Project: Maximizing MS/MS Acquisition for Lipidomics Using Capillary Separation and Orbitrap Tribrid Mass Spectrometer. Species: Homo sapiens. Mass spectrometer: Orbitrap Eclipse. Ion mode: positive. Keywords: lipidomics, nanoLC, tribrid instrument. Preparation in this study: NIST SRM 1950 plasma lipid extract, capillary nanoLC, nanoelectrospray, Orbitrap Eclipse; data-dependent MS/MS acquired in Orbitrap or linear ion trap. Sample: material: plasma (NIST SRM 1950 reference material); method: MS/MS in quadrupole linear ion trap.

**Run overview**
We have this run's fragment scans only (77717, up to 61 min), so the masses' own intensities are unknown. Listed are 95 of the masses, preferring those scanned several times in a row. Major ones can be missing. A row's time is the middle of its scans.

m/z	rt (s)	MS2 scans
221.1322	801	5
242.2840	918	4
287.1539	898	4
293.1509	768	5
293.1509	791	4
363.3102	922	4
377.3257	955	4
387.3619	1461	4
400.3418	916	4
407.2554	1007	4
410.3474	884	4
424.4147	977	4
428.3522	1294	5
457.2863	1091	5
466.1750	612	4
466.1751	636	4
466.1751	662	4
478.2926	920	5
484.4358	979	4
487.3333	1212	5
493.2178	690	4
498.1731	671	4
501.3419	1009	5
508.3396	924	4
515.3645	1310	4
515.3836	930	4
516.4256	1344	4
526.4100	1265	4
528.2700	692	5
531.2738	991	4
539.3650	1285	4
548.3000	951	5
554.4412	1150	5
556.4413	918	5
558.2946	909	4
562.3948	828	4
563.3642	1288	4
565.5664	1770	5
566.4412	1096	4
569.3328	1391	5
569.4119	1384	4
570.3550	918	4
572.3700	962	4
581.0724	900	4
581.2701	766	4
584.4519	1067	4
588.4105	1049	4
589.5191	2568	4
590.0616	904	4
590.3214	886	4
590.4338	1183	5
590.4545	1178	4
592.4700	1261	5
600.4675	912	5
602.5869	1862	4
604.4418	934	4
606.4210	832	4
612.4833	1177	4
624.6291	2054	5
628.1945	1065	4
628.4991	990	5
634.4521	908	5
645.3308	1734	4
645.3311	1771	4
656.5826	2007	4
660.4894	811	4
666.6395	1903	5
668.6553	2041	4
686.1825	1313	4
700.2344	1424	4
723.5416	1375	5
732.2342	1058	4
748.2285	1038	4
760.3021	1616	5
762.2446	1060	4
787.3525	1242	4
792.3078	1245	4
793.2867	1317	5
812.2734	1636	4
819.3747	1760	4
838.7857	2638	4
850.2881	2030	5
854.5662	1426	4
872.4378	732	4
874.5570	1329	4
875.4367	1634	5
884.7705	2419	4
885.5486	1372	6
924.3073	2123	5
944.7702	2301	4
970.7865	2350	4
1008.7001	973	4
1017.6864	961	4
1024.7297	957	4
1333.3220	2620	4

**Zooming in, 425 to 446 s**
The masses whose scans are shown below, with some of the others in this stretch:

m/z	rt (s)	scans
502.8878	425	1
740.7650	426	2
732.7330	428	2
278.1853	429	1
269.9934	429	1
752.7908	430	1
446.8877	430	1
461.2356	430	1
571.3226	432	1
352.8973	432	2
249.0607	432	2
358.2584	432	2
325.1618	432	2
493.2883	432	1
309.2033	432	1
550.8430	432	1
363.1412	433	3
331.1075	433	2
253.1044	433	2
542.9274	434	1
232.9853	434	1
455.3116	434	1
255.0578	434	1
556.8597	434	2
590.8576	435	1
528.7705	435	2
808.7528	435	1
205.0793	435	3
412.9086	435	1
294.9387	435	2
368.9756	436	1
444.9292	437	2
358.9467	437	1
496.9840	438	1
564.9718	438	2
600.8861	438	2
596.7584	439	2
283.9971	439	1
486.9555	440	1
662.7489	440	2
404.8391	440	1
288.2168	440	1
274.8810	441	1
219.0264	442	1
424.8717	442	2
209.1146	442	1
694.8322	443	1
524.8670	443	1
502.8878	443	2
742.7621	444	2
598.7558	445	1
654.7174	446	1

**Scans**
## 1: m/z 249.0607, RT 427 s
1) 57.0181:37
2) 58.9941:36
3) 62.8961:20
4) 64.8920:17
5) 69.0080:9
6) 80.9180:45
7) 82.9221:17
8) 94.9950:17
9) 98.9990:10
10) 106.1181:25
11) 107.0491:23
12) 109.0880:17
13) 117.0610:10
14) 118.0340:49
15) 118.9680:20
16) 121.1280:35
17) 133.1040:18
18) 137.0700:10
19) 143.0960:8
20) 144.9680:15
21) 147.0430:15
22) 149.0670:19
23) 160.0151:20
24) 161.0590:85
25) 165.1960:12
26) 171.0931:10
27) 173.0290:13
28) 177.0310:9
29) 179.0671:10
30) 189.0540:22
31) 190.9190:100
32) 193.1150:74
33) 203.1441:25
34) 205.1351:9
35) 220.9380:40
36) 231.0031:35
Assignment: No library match. No confident formula.

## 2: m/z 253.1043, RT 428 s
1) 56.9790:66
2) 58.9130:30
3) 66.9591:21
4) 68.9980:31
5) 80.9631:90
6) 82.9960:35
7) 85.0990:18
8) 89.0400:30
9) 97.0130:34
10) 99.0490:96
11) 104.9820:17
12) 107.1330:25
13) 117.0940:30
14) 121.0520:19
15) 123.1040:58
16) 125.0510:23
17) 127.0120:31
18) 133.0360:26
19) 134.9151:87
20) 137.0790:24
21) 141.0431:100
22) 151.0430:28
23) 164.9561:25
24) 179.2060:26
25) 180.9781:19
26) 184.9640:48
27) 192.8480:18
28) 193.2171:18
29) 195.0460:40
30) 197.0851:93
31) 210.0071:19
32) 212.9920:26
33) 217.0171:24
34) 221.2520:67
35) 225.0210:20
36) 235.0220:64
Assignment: Ion formula probably C9H13N6O3+. A better scan would help confirm this.

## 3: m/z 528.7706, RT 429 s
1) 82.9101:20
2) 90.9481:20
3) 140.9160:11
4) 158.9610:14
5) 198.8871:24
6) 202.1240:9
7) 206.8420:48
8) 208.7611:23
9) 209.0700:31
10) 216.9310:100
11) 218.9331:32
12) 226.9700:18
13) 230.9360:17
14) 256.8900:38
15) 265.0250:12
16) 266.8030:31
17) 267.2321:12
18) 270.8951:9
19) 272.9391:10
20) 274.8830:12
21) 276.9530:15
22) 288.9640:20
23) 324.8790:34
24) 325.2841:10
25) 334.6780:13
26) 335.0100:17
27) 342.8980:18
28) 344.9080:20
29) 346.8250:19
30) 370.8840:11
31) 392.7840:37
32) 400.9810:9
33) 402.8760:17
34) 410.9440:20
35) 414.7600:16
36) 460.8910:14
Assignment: Likely inorganic or metal-containing ion.

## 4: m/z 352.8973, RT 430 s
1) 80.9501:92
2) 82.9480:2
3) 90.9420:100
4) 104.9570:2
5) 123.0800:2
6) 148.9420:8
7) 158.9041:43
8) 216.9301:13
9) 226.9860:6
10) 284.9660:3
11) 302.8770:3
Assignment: Likely inorganic or metal-containing ion.

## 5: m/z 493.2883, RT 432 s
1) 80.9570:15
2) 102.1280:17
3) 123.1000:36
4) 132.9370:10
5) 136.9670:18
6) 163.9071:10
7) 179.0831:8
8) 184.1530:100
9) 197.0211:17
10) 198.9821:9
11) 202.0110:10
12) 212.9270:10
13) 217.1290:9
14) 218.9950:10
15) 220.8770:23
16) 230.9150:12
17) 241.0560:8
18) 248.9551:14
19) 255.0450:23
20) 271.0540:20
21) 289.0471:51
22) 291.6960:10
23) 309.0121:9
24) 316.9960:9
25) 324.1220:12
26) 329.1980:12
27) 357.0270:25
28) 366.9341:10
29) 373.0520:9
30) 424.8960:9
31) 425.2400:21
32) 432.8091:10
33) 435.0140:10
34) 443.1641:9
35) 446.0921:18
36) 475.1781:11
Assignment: Ion formula probably C24H42N2NaO7+. This ion alone may not settle the call.

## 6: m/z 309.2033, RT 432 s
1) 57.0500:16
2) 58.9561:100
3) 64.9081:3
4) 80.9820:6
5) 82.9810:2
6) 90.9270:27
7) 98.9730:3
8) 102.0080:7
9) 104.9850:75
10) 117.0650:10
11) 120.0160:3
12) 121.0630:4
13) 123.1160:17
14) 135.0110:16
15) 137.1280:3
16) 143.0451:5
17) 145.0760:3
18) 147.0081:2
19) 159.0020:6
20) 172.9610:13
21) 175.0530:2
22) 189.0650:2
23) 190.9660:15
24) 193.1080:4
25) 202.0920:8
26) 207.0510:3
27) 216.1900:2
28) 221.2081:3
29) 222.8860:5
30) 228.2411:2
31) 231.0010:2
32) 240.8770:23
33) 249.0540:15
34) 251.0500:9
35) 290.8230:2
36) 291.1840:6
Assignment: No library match. No confident formula.

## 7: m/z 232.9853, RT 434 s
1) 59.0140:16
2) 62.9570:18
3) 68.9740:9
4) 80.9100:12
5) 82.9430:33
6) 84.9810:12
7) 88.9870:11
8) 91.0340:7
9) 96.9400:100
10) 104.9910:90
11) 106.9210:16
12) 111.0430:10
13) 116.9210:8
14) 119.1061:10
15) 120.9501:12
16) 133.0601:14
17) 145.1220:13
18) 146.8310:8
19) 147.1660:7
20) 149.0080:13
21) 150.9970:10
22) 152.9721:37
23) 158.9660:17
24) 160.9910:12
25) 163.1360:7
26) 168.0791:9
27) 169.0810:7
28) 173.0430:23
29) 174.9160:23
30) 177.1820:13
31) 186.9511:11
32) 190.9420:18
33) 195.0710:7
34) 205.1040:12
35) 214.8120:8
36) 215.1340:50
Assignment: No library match. No confident formula.

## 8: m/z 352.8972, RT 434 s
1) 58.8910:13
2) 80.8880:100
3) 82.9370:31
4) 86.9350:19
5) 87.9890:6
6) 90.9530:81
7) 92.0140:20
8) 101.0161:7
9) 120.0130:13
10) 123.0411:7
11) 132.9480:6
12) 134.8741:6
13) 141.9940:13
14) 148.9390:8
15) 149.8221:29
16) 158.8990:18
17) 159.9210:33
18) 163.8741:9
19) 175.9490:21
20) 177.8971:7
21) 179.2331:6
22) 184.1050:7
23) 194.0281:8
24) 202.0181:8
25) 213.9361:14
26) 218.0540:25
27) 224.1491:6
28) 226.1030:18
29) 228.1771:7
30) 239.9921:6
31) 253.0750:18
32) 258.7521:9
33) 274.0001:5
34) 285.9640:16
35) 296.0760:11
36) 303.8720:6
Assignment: Likely inorganic or metal-containing ion. A better scan would help confirm this.

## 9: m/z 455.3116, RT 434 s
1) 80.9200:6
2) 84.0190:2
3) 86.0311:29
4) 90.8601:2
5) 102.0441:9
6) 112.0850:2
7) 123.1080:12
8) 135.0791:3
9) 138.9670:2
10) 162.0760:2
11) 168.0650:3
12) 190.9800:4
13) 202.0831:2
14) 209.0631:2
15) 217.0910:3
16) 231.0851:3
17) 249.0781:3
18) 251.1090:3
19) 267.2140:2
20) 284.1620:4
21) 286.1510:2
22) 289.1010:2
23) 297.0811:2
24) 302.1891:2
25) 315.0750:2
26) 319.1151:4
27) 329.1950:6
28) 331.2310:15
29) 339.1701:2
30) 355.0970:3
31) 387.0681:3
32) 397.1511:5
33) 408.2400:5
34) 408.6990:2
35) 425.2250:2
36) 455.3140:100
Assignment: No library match. No confident formula.

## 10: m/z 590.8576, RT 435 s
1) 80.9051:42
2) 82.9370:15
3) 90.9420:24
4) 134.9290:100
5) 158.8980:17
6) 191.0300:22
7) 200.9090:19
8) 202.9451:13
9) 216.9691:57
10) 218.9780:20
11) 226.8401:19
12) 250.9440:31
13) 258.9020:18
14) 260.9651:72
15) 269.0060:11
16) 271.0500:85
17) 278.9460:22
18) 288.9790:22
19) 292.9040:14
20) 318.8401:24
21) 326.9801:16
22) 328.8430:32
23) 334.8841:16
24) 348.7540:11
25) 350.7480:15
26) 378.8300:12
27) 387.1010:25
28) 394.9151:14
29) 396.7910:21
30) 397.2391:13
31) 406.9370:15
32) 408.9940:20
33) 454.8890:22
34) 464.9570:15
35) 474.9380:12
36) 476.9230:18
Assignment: Likely inorganic or metal-containing ion.

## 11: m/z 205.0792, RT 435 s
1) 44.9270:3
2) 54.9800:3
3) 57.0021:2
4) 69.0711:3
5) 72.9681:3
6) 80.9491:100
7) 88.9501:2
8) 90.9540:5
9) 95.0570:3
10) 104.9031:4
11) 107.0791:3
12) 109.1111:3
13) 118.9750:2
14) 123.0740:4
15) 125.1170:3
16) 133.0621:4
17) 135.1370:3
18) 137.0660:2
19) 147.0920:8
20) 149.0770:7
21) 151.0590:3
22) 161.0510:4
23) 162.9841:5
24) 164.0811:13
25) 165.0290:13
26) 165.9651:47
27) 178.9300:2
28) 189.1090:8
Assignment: Ion formula probably C11H13N2S+. A better scan would help confirm this. Some main peaks are unassigned, so the spectrum may be mixed.

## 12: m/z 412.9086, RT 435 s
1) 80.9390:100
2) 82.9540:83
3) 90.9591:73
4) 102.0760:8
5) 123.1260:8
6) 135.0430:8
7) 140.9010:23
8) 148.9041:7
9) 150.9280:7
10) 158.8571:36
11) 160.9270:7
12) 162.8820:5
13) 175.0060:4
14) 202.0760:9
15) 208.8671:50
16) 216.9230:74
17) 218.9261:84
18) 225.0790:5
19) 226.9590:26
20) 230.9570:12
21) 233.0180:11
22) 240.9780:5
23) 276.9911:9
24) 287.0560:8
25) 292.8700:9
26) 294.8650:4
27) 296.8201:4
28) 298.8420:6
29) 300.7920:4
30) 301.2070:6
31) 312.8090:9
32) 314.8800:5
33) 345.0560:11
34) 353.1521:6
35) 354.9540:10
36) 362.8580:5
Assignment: Likely inorganic or metal-containing ion.

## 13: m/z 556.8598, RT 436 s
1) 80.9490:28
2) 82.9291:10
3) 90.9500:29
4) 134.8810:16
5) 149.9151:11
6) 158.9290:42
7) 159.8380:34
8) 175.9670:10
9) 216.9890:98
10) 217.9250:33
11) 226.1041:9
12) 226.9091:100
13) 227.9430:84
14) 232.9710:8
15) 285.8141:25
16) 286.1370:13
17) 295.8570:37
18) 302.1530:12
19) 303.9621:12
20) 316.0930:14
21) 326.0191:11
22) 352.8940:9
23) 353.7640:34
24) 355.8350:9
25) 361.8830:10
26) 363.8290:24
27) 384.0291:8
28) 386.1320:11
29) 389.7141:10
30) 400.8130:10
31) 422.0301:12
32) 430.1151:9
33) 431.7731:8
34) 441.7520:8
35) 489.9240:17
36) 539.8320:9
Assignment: Likely inorganic or metal-containing ion.

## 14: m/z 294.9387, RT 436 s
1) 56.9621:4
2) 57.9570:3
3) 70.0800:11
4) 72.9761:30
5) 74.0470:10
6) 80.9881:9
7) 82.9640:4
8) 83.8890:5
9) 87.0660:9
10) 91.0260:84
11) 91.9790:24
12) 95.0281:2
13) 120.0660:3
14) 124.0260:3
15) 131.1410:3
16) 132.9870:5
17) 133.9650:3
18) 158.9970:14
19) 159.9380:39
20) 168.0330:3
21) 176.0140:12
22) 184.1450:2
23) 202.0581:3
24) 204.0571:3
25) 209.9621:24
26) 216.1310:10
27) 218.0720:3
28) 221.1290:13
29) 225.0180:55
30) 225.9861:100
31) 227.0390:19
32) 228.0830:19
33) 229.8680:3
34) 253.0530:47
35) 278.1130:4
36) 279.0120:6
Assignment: Likely salt cluster ion. A better scan would help confirm this.

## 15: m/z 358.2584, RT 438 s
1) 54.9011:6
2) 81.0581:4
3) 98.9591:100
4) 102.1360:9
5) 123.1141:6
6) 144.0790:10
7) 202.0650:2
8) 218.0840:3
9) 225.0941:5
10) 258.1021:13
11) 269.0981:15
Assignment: Ion formula probably C19H36NO5+. A better scan would help confirm this. Some main peaks are unassigned, so the spectrum may be mixed.

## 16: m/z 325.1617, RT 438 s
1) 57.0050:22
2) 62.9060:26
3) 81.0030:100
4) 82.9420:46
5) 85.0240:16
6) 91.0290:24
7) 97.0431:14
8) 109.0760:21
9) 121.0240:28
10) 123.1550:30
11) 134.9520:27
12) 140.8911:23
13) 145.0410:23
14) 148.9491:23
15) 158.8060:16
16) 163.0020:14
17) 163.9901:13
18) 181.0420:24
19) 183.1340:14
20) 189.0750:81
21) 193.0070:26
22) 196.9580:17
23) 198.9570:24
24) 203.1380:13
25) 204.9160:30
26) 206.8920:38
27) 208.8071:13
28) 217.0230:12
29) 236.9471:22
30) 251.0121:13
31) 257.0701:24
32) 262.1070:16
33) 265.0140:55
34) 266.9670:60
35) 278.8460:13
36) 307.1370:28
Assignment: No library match. No confident formula.

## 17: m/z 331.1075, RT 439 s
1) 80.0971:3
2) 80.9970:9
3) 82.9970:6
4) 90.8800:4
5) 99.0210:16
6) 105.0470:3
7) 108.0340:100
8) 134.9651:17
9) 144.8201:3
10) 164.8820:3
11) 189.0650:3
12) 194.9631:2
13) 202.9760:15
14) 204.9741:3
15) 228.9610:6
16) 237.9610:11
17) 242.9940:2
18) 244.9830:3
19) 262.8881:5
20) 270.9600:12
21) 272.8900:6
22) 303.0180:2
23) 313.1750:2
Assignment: Ion formula probably C20H15N2O3+. A better scan would help confirm this. Some main peaks are unassigned, so the spectrum may be mixed.

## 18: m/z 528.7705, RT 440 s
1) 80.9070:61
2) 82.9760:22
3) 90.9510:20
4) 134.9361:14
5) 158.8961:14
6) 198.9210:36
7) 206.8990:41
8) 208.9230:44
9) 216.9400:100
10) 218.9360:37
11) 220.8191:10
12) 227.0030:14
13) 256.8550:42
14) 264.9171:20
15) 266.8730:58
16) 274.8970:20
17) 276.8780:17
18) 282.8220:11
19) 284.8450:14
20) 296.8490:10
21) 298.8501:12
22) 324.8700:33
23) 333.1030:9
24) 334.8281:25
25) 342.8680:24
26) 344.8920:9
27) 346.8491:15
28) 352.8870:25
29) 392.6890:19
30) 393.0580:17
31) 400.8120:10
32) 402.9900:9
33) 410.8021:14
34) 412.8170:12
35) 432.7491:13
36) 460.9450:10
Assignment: Likely inorganic or metal-containing ion.

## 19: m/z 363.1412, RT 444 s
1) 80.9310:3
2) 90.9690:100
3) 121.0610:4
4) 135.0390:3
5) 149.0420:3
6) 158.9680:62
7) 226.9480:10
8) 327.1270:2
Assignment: The ion is C17H24NaO7+. This ion alone may not settle the call. Some main peaks are unassigned, so the spectrum may be mixed.

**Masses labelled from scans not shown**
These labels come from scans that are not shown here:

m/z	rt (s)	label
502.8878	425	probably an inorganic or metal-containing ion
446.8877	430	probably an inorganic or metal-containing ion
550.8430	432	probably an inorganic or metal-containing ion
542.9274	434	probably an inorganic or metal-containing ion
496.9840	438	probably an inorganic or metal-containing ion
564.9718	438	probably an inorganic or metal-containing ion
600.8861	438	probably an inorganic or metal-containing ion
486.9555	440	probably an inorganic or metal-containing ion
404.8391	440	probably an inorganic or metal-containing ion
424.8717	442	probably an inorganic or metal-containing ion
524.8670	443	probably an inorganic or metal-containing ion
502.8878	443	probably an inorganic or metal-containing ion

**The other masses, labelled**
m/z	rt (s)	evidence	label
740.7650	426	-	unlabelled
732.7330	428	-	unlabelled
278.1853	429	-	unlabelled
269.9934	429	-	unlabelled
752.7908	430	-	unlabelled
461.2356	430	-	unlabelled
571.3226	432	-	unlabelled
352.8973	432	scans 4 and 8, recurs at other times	probably an inorganic or metal-containing ion (perhaps background, or a peak's tail)
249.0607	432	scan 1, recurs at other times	unlabelled (perhaps background, or a peak's tail)
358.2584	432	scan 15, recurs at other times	tentatively C19H36NO5+ (the spectrum may be mixed) (perhaps background, or a peak's tail)
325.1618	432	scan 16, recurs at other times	unlabelled (perhaps background, or a peak's tail)
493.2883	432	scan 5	tentatively C24H42N2NaO7+
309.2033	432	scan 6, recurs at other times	unlabelled (perhaps background, or a peak's tail)
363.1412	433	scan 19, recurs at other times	probably C17H24NaO7+ (the spectrum may be mixed) (perhaps background, or a peak's tail)
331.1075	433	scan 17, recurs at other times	tentatively C20H15N2O3+ (the spectrum may be mixed) (perhaps background, or a peak's tail)
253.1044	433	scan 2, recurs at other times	tentatively C9H13N6O3+ (perhaps background, or a peak's tail)
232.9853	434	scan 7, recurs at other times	unlabelled (perhaps background, or a peak's tail)
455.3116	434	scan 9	unlabelled
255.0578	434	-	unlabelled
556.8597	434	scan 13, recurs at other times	probably an inorganic or metal-containing ion (perhaps background, or a peak's tail)
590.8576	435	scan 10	probably an inorganic or metal-containing ion
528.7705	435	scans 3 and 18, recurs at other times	probably an inorganic or metal-containing ion (perhaps background, or a peak's tail)
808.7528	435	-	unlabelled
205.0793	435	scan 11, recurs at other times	tentatively C11H13N2S+ (the spectrum may be mixed) (perhaps background, or a peak's tail)
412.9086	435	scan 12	probably an inorganic or metal-containing ion
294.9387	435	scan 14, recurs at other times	probably a salt cluster ion (perhaps background, or a peak's tail)
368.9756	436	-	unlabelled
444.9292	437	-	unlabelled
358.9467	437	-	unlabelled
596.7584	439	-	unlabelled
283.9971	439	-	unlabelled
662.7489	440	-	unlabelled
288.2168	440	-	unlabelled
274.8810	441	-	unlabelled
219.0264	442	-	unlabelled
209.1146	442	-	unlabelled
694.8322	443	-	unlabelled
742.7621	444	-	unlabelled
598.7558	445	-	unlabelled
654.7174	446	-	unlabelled